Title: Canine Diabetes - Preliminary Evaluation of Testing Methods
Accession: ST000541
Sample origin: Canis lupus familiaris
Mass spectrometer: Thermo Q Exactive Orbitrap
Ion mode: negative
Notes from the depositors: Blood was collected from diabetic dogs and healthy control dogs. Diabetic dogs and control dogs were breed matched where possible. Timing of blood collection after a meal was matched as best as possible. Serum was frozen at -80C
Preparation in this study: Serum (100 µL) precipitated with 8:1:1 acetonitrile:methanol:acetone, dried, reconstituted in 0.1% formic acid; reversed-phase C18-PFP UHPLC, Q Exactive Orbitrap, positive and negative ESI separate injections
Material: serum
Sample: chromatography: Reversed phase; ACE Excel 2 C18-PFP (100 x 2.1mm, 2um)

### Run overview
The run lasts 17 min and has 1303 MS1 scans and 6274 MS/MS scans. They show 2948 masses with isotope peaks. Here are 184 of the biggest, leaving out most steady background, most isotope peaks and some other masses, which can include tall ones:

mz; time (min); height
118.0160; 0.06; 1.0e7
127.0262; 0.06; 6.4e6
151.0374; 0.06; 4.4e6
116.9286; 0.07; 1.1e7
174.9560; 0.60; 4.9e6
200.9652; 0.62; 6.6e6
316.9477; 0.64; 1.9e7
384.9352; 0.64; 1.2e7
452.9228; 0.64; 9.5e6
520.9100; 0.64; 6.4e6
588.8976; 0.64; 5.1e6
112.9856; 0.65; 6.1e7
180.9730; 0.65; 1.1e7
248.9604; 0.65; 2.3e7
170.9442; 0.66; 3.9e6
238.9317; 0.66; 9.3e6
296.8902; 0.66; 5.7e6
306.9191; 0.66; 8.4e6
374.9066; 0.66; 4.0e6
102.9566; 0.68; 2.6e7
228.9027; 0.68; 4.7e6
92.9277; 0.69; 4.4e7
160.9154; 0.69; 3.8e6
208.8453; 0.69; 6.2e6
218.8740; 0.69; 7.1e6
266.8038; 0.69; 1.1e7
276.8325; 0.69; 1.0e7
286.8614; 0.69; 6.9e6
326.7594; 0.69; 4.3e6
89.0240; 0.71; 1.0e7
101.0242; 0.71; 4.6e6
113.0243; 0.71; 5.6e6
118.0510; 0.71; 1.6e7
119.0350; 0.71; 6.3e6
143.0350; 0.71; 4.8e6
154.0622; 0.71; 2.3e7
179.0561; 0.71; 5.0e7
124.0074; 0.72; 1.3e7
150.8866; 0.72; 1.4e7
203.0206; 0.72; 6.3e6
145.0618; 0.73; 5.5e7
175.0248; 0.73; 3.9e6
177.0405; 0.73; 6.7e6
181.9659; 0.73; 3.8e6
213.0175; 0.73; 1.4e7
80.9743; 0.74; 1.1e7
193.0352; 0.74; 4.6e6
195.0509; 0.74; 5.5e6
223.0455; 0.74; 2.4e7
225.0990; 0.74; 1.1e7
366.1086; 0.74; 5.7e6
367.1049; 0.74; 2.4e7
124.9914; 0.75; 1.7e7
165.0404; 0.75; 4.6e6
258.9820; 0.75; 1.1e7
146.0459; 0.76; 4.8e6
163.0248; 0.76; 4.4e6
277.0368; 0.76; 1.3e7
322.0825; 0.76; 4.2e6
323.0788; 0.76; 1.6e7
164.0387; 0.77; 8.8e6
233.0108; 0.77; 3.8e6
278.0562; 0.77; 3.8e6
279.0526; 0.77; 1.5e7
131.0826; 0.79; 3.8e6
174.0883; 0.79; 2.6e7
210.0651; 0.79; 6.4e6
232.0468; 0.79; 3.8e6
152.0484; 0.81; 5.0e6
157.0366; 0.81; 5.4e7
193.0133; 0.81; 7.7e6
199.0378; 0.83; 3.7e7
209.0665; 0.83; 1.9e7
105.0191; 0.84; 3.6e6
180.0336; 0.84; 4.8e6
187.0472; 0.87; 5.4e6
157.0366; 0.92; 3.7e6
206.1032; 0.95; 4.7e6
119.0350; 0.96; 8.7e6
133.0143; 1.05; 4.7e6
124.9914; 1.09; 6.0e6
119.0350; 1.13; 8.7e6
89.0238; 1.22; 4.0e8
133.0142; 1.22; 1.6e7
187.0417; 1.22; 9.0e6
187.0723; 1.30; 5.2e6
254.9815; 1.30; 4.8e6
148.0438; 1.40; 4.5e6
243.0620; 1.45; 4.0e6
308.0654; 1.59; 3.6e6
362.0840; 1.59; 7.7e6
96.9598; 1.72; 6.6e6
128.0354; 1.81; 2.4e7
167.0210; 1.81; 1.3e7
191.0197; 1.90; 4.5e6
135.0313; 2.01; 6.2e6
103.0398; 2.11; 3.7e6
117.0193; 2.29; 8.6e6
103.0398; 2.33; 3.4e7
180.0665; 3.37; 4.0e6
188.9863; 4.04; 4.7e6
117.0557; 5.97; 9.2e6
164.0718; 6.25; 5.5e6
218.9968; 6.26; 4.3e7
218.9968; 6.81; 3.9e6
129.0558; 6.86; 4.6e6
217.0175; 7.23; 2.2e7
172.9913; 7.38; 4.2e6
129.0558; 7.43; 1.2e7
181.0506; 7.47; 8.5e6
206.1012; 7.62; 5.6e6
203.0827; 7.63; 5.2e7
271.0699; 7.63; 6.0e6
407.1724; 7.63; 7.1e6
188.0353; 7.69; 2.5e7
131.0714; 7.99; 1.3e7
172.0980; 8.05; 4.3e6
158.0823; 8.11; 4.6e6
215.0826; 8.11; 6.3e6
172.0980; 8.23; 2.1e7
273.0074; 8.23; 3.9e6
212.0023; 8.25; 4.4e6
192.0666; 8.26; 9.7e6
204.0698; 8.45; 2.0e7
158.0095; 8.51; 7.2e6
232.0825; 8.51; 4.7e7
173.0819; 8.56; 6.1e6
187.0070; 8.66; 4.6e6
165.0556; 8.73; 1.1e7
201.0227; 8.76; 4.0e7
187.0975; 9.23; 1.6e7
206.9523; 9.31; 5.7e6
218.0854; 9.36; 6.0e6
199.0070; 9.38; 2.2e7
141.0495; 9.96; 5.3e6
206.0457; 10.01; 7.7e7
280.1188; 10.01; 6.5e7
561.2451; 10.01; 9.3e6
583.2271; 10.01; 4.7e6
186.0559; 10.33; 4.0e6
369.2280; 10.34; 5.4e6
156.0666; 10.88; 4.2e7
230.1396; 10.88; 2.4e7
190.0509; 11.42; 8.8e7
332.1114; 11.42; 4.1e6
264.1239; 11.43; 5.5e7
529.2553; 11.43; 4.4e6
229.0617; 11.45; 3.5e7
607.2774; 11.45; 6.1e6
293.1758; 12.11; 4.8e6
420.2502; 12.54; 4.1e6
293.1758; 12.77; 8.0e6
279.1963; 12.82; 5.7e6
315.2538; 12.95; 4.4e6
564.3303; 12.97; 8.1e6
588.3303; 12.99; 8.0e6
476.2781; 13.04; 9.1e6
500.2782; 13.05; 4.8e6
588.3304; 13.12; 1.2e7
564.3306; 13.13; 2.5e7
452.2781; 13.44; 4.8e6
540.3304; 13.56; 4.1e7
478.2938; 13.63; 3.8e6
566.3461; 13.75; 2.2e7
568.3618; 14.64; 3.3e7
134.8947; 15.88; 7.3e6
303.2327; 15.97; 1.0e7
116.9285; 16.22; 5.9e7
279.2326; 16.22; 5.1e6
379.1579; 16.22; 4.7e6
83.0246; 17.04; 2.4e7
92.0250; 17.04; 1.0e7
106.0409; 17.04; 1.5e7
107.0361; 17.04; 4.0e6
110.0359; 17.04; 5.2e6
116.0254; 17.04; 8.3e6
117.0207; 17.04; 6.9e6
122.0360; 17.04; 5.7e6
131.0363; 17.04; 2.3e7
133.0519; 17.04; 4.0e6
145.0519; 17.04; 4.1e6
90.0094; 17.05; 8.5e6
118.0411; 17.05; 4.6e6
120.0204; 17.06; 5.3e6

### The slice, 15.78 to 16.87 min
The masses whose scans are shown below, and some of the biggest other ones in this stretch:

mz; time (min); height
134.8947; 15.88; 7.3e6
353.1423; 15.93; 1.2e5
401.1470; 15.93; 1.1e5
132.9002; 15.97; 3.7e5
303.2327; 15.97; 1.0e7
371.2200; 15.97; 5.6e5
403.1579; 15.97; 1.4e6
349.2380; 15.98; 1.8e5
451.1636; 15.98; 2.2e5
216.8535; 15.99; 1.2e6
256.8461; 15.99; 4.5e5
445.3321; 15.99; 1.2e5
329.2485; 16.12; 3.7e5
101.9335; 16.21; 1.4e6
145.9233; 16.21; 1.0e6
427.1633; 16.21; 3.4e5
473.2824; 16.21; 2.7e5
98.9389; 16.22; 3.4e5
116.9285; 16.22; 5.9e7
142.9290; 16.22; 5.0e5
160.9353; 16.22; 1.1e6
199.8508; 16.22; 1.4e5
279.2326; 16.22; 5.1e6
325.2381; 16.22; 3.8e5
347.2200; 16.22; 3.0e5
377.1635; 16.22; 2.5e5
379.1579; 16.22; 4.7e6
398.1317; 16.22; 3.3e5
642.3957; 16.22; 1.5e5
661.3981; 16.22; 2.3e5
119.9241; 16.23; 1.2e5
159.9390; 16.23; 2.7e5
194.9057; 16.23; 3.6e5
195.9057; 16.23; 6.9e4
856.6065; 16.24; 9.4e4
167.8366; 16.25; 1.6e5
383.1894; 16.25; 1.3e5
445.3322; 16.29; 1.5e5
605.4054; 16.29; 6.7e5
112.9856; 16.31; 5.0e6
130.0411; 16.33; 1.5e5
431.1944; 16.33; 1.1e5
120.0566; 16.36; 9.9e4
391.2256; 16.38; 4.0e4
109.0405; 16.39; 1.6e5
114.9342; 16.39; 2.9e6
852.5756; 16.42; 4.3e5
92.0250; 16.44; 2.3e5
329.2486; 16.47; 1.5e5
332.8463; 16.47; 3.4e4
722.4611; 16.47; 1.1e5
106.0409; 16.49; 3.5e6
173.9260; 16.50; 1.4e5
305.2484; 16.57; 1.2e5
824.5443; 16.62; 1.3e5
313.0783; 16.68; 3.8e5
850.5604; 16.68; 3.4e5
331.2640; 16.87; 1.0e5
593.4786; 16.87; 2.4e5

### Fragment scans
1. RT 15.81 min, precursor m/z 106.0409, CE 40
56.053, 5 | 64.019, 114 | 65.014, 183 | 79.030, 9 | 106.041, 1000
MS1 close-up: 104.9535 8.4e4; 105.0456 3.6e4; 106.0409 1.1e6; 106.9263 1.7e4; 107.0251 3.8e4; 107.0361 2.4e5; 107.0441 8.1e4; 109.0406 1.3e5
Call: Likely formula C5H5N3 ([M-H]-, ion C5H4N3-). Confidence 0.98.
Candidates for C5H5N3 [M-H]-, with the chance of each: 2-(1-aminoethylidene)propanedinitrile, CC(N)=C(C#N)C#N (0.06); CC(CC#N)=NC#N (in silico) (0.05); something else (0.89)

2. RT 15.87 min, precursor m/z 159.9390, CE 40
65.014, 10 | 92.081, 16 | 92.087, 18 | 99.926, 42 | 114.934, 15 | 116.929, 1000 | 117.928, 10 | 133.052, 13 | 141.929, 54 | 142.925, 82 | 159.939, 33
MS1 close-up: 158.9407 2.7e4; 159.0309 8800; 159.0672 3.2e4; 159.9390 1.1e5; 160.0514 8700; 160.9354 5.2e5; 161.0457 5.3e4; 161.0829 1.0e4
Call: Reads as inorganic or metal-containing ion. Confidence 0.80.

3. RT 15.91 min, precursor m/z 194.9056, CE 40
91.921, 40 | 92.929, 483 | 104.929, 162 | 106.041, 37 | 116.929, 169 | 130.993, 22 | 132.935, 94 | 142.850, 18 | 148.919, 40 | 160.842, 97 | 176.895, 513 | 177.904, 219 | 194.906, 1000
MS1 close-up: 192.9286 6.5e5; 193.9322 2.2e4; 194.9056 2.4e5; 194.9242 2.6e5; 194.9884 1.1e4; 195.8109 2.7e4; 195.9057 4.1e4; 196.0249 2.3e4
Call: Reads as inorganic or metal-containing ion. Confidence 0.80. The spectrum may be mixed.

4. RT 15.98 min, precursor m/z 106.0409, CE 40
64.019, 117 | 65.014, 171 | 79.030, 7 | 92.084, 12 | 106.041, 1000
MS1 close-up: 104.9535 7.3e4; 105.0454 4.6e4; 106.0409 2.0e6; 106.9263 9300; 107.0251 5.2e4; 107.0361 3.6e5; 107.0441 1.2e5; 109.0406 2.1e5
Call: Likely formula C5H5N3 ([M-H]-, ion C5H4N3-). Confidence 0.98.
Candidates for C5H5N3 [M-H]-, with the chance of each: 2-(1-aminoethylidene)propanedinitrile, CC(N)=C(C#N)C#N (0.06); CC(CC#N)=NC#N (in silico) (0.05); something else (0.89)

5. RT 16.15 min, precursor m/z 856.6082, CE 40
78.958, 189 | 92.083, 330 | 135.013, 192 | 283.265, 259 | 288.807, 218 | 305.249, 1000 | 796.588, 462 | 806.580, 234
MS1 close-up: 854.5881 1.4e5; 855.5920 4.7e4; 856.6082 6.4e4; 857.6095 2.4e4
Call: Lipid: PC 18:0_20:3 (C46H86NO8P, [M+HCOO]-). Double-bond positions are not determined.

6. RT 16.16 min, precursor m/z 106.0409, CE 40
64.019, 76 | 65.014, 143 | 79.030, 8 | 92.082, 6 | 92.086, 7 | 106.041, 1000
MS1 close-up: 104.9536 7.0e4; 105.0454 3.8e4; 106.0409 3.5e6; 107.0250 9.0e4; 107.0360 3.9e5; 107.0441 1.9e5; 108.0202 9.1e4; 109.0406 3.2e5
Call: Likely formula C5H5N3 ([M-H]-, ion C5H4N3-). Confidence 0.98.
Candidates for C5H5N3 [M-H]-, with the chance of each: 2-(1-aminoethylidene)propanedinitrile, CC(N)=C(C#N)C#N (0.06); CC(CC#N)=NC#N (in silico) (0.05); something else (0.89)

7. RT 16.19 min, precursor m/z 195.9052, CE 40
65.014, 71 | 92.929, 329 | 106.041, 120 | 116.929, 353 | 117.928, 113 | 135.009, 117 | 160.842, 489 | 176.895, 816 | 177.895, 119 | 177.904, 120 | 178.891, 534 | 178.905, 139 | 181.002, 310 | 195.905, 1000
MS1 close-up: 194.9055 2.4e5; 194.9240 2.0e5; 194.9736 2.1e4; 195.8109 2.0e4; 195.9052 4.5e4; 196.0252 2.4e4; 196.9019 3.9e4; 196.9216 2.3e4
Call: Reads as inorganic or metal-containing ion. Confidence 0.80.

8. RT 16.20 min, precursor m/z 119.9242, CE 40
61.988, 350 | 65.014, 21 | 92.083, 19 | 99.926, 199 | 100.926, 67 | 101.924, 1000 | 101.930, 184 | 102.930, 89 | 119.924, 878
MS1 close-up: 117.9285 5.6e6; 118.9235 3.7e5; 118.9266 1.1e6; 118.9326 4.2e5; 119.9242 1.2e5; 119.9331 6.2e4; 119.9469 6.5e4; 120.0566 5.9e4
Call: Reads as inorganic or metal-containing ion. Confidence 0.80. The spectrum may be mixed.

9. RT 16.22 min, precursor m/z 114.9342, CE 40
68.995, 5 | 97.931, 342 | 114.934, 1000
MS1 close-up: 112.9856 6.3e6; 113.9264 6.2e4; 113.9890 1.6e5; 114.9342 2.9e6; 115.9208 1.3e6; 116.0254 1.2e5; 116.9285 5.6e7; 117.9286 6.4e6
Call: Reads as inorganic or metal-containing ion. This scan alone may not settle the call. Confidence 0.78.

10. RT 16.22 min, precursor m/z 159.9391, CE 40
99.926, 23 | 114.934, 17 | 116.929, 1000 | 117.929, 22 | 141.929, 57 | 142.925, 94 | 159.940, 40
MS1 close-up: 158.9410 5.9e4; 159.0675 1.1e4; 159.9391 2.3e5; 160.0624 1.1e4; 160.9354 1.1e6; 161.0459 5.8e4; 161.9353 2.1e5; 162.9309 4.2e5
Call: Reads as inorganic or metal-containing ion. Confidence 0.80.

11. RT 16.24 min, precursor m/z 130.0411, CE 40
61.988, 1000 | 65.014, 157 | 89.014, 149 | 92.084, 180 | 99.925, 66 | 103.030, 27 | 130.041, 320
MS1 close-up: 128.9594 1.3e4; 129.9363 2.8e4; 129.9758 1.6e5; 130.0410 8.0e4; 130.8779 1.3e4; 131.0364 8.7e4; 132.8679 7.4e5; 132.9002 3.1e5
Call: Best ion formula, uncertain: C7H4N3-. Much of the strong signal is not assigned to this ion. The spectrum may be mixed.

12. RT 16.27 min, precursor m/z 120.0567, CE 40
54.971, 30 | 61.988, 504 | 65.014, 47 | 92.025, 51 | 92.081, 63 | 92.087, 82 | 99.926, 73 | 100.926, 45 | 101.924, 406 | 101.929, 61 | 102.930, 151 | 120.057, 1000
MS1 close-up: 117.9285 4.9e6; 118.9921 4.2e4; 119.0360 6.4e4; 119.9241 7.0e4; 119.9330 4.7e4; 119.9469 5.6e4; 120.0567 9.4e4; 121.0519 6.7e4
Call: Reads as inorganic or metal-containing ion. Confidence 0.80. The spectrum may be mixed.

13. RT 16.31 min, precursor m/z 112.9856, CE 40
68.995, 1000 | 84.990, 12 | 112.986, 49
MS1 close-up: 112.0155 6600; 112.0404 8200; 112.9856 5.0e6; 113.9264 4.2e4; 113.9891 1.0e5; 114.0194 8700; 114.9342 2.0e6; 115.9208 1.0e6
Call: Likely Trifluoroacetic acid, O=C(O)C(F)(F)F (C2HF3O2, [M-H]-). Confidence 0.81. Class: Carboxylic acids and derivatives.
Candidates for C2HF3O2 [M-H]-, with the chance of each: Trifluoroacetic acid, O=C(O)C(F)(F)F (0.81); something else (0.19)

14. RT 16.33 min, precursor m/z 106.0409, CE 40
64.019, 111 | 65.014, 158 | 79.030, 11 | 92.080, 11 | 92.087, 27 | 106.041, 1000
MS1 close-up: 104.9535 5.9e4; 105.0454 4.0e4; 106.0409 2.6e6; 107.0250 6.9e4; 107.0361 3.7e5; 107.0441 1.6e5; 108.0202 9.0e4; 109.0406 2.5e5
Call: Likely formula C5H5N3 ([M-H]-, ion C5H4N3-). Confidence 0.98.
Candidates for C5H5N3 [M-H]-, with the chance of each: 2-(1-aminoethylidene)propanedinitrile, CC(N)=C(C#N)C#N (0.06); CC(CC#N)=NC#N (in silico) (0.05); something else (0.89)

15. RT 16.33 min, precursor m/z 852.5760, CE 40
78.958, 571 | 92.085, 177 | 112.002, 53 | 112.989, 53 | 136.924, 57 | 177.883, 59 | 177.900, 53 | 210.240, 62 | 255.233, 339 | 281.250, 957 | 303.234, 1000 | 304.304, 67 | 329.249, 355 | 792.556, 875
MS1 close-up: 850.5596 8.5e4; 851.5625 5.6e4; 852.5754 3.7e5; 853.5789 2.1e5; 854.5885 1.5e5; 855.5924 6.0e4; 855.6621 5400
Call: phosphatidylcholine; PC 38:5; C46H82NO8P; [M+HCOO]-. Sum composition; the individual chains are not resolved.

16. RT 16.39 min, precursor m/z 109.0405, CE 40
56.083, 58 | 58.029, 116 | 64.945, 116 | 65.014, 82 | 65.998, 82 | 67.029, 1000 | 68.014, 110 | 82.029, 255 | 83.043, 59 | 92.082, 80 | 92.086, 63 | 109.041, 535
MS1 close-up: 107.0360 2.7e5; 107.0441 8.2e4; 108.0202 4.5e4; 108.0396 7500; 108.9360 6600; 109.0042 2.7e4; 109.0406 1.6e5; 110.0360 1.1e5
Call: Likely formula C5H6N2O ([M-H]-, ion C5H5N2O-). Confidence 0.98.
Candidates for C5H6N2O [M-H]-, with the chance of each: N-[(Z)-2-cyanoethenyl]acetamide, CC(=O)NC=CC#N (0.43); N-(1-cyanoethenyl)acetamide, C=C(C#N)NC(C)=O (0.08); something else (0.49)

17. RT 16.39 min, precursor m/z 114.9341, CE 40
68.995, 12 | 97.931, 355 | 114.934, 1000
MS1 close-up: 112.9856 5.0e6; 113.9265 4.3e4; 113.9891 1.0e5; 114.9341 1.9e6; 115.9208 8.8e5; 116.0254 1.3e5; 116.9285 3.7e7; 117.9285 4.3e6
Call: Reads as inorganic or metal-containing ion. This scan alone may not settle the call. Confidence 0.78.

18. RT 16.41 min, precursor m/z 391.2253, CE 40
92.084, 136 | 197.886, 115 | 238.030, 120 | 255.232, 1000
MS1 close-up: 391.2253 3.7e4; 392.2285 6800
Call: Best ion formula, uncertain: C19H36O6P-. Confidence 0.54.
Candidates for C19H37O6P [M-H]-, with the chance of each: CPA(16:0/0:0), CCCCCCCCCCCCCCCC(=O)OCC1COP(=O)(O)O1 (0.48); something else (0.52)

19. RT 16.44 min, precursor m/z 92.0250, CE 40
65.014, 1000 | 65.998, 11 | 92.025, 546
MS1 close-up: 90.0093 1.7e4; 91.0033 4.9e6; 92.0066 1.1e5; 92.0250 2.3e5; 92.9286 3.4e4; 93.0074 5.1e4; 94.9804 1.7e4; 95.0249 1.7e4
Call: Likely formula C4H3N3 ([M-H]-, ion C4H2N3-). Confidence 0.99. Class: Organonitrogen compounds.
Candidates for C4H3N3 [M-H]-, with the chance of each: 2-(aminomethylidene)propanedinitrile, N#CC(C#N)=CN (0.29); 2-aminobut-2-enedinitrile, N#CC=C(N)C#N (0.05); 1H-pyrazole-4-carbonitrile, N#Cc1cn[nH]c1 (0.04); something else (0.62)

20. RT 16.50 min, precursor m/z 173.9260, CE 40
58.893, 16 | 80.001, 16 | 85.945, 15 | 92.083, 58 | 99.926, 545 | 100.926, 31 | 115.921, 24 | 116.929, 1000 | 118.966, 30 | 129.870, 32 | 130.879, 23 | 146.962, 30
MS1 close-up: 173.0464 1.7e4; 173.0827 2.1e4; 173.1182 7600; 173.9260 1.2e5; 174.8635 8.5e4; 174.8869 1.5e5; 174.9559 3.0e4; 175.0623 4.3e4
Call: Reads as inorganic or metal-containing ion. Confidence 0.80.

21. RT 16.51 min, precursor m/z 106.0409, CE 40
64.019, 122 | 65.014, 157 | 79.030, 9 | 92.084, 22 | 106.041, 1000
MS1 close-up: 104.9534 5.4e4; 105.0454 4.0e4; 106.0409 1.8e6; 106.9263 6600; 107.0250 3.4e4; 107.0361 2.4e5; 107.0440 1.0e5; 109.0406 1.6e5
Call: Likely formula C5H5N3 ([M-H]-, ion C5H4N3-). Confidence 0.98.
Candidates for C5H5N3 [M-H]-, with the chance of each: 2-(1-aminoethylidene)propanedinitrile, CC(N)=C(C#N)C#N (0.06); CC(CC#N)=NC#N (in silico) (0.05); something else (0.89)

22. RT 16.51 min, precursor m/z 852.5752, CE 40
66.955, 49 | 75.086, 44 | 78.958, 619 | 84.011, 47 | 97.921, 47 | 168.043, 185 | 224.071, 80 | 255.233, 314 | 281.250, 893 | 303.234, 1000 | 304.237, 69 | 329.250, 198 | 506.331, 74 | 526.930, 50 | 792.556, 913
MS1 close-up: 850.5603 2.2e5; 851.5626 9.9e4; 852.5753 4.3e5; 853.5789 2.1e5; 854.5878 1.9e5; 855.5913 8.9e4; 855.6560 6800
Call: Fragments are those of a phosphatidylcholine. Mass fits PC 18:1_20:4, C46H82NO8P, as [M+HCOO]-. Double-bond positions are not determined.

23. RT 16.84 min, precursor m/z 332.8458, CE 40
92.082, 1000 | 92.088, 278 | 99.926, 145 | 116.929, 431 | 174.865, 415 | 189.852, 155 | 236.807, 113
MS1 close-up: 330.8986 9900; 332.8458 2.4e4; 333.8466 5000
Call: Reads as inorganic or metal-containing ion. Confidence 0.65.

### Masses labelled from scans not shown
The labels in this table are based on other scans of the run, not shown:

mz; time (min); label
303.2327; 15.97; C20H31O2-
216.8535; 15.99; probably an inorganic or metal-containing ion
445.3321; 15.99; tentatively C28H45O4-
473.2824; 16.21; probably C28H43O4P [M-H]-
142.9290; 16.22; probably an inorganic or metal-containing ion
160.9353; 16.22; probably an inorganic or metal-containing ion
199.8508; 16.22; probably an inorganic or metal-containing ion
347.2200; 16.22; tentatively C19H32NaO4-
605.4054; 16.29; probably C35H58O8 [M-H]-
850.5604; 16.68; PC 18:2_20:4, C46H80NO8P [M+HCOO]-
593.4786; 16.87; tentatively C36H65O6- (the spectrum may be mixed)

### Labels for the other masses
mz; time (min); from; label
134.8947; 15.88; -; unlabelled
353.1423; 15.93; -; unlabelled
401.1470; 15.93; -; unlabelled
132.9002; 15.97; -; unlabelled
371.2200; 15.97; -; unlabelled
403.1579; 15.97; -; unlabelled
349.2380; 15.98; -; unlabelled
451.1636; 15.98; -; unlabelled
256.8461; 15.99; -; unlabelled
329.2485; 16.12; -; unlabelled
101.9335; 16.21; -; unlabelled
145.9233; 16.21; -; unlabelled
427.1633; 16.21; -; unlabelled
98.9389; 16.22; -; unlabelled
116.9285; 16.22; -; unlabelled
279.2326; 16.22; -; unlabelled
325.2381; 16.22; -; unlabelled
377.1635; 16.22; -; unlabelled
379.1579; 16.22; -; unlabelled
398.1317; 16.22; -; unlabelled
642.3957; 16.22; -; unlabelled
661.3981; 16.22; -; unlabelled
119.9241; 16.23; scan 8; probably an inorganic or metal-containing ion
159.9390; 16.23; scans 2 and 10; probably an inorganic or metal-containing ion
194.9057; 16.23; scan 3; probably an inorganic or metal-containing ion
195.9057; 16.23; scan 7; probably an inorganic or metal-containing ion
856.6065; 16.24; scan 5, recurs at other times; PC 18:0_20:3, C46H86NO8P [M+HCOO]- (perhaps background, or a peak's tail)
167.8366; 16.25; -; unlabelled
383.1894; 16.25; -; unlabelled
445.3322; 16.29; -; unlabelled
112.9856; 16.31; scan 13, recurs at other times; likely Trifluoroacetic acid, C2HF3O2 [M-H]-, usually a lab contaminant (perhaps background, or a peak's tail)
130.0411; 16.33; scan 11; tentatively C7H4N3- (the spectrum may be mixed)
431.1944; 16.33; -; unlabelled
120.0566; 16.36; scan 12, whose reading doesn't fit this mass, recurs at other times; unlabelled (perhaps background, or a peak's tail)
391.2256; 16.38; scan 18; tentatively C19H36O6P-
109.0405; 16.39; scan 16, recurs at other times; probably C5H6N2O [M-H]- (perhaps background, or a peak's tail)
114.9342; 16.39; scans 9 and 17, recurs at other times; probably an inorganic or metal-containing ion (perhaps background, or a peak's tail)
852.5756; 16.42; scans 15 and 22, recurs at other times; PC 38:5, C46H82NO8P [M+HCOO]- (perhaps background, or a peak's tail)
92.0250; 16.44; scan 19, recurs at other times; probably C4H3N3 [M-H]- (perhaps background, or a peak's tail)
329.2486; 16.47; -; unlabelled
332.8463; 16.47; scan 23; probably an inorganic or metal-containing ion
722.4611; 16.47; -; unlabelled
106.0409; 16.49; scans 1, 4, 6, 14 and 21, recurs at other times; probably C5H5N3 [M-H]- (perhaps background, or a peak's tail)
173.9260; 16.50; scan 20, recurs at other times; probably an inorganic or metal-containing ion (perhaps background, or a peak's tail)
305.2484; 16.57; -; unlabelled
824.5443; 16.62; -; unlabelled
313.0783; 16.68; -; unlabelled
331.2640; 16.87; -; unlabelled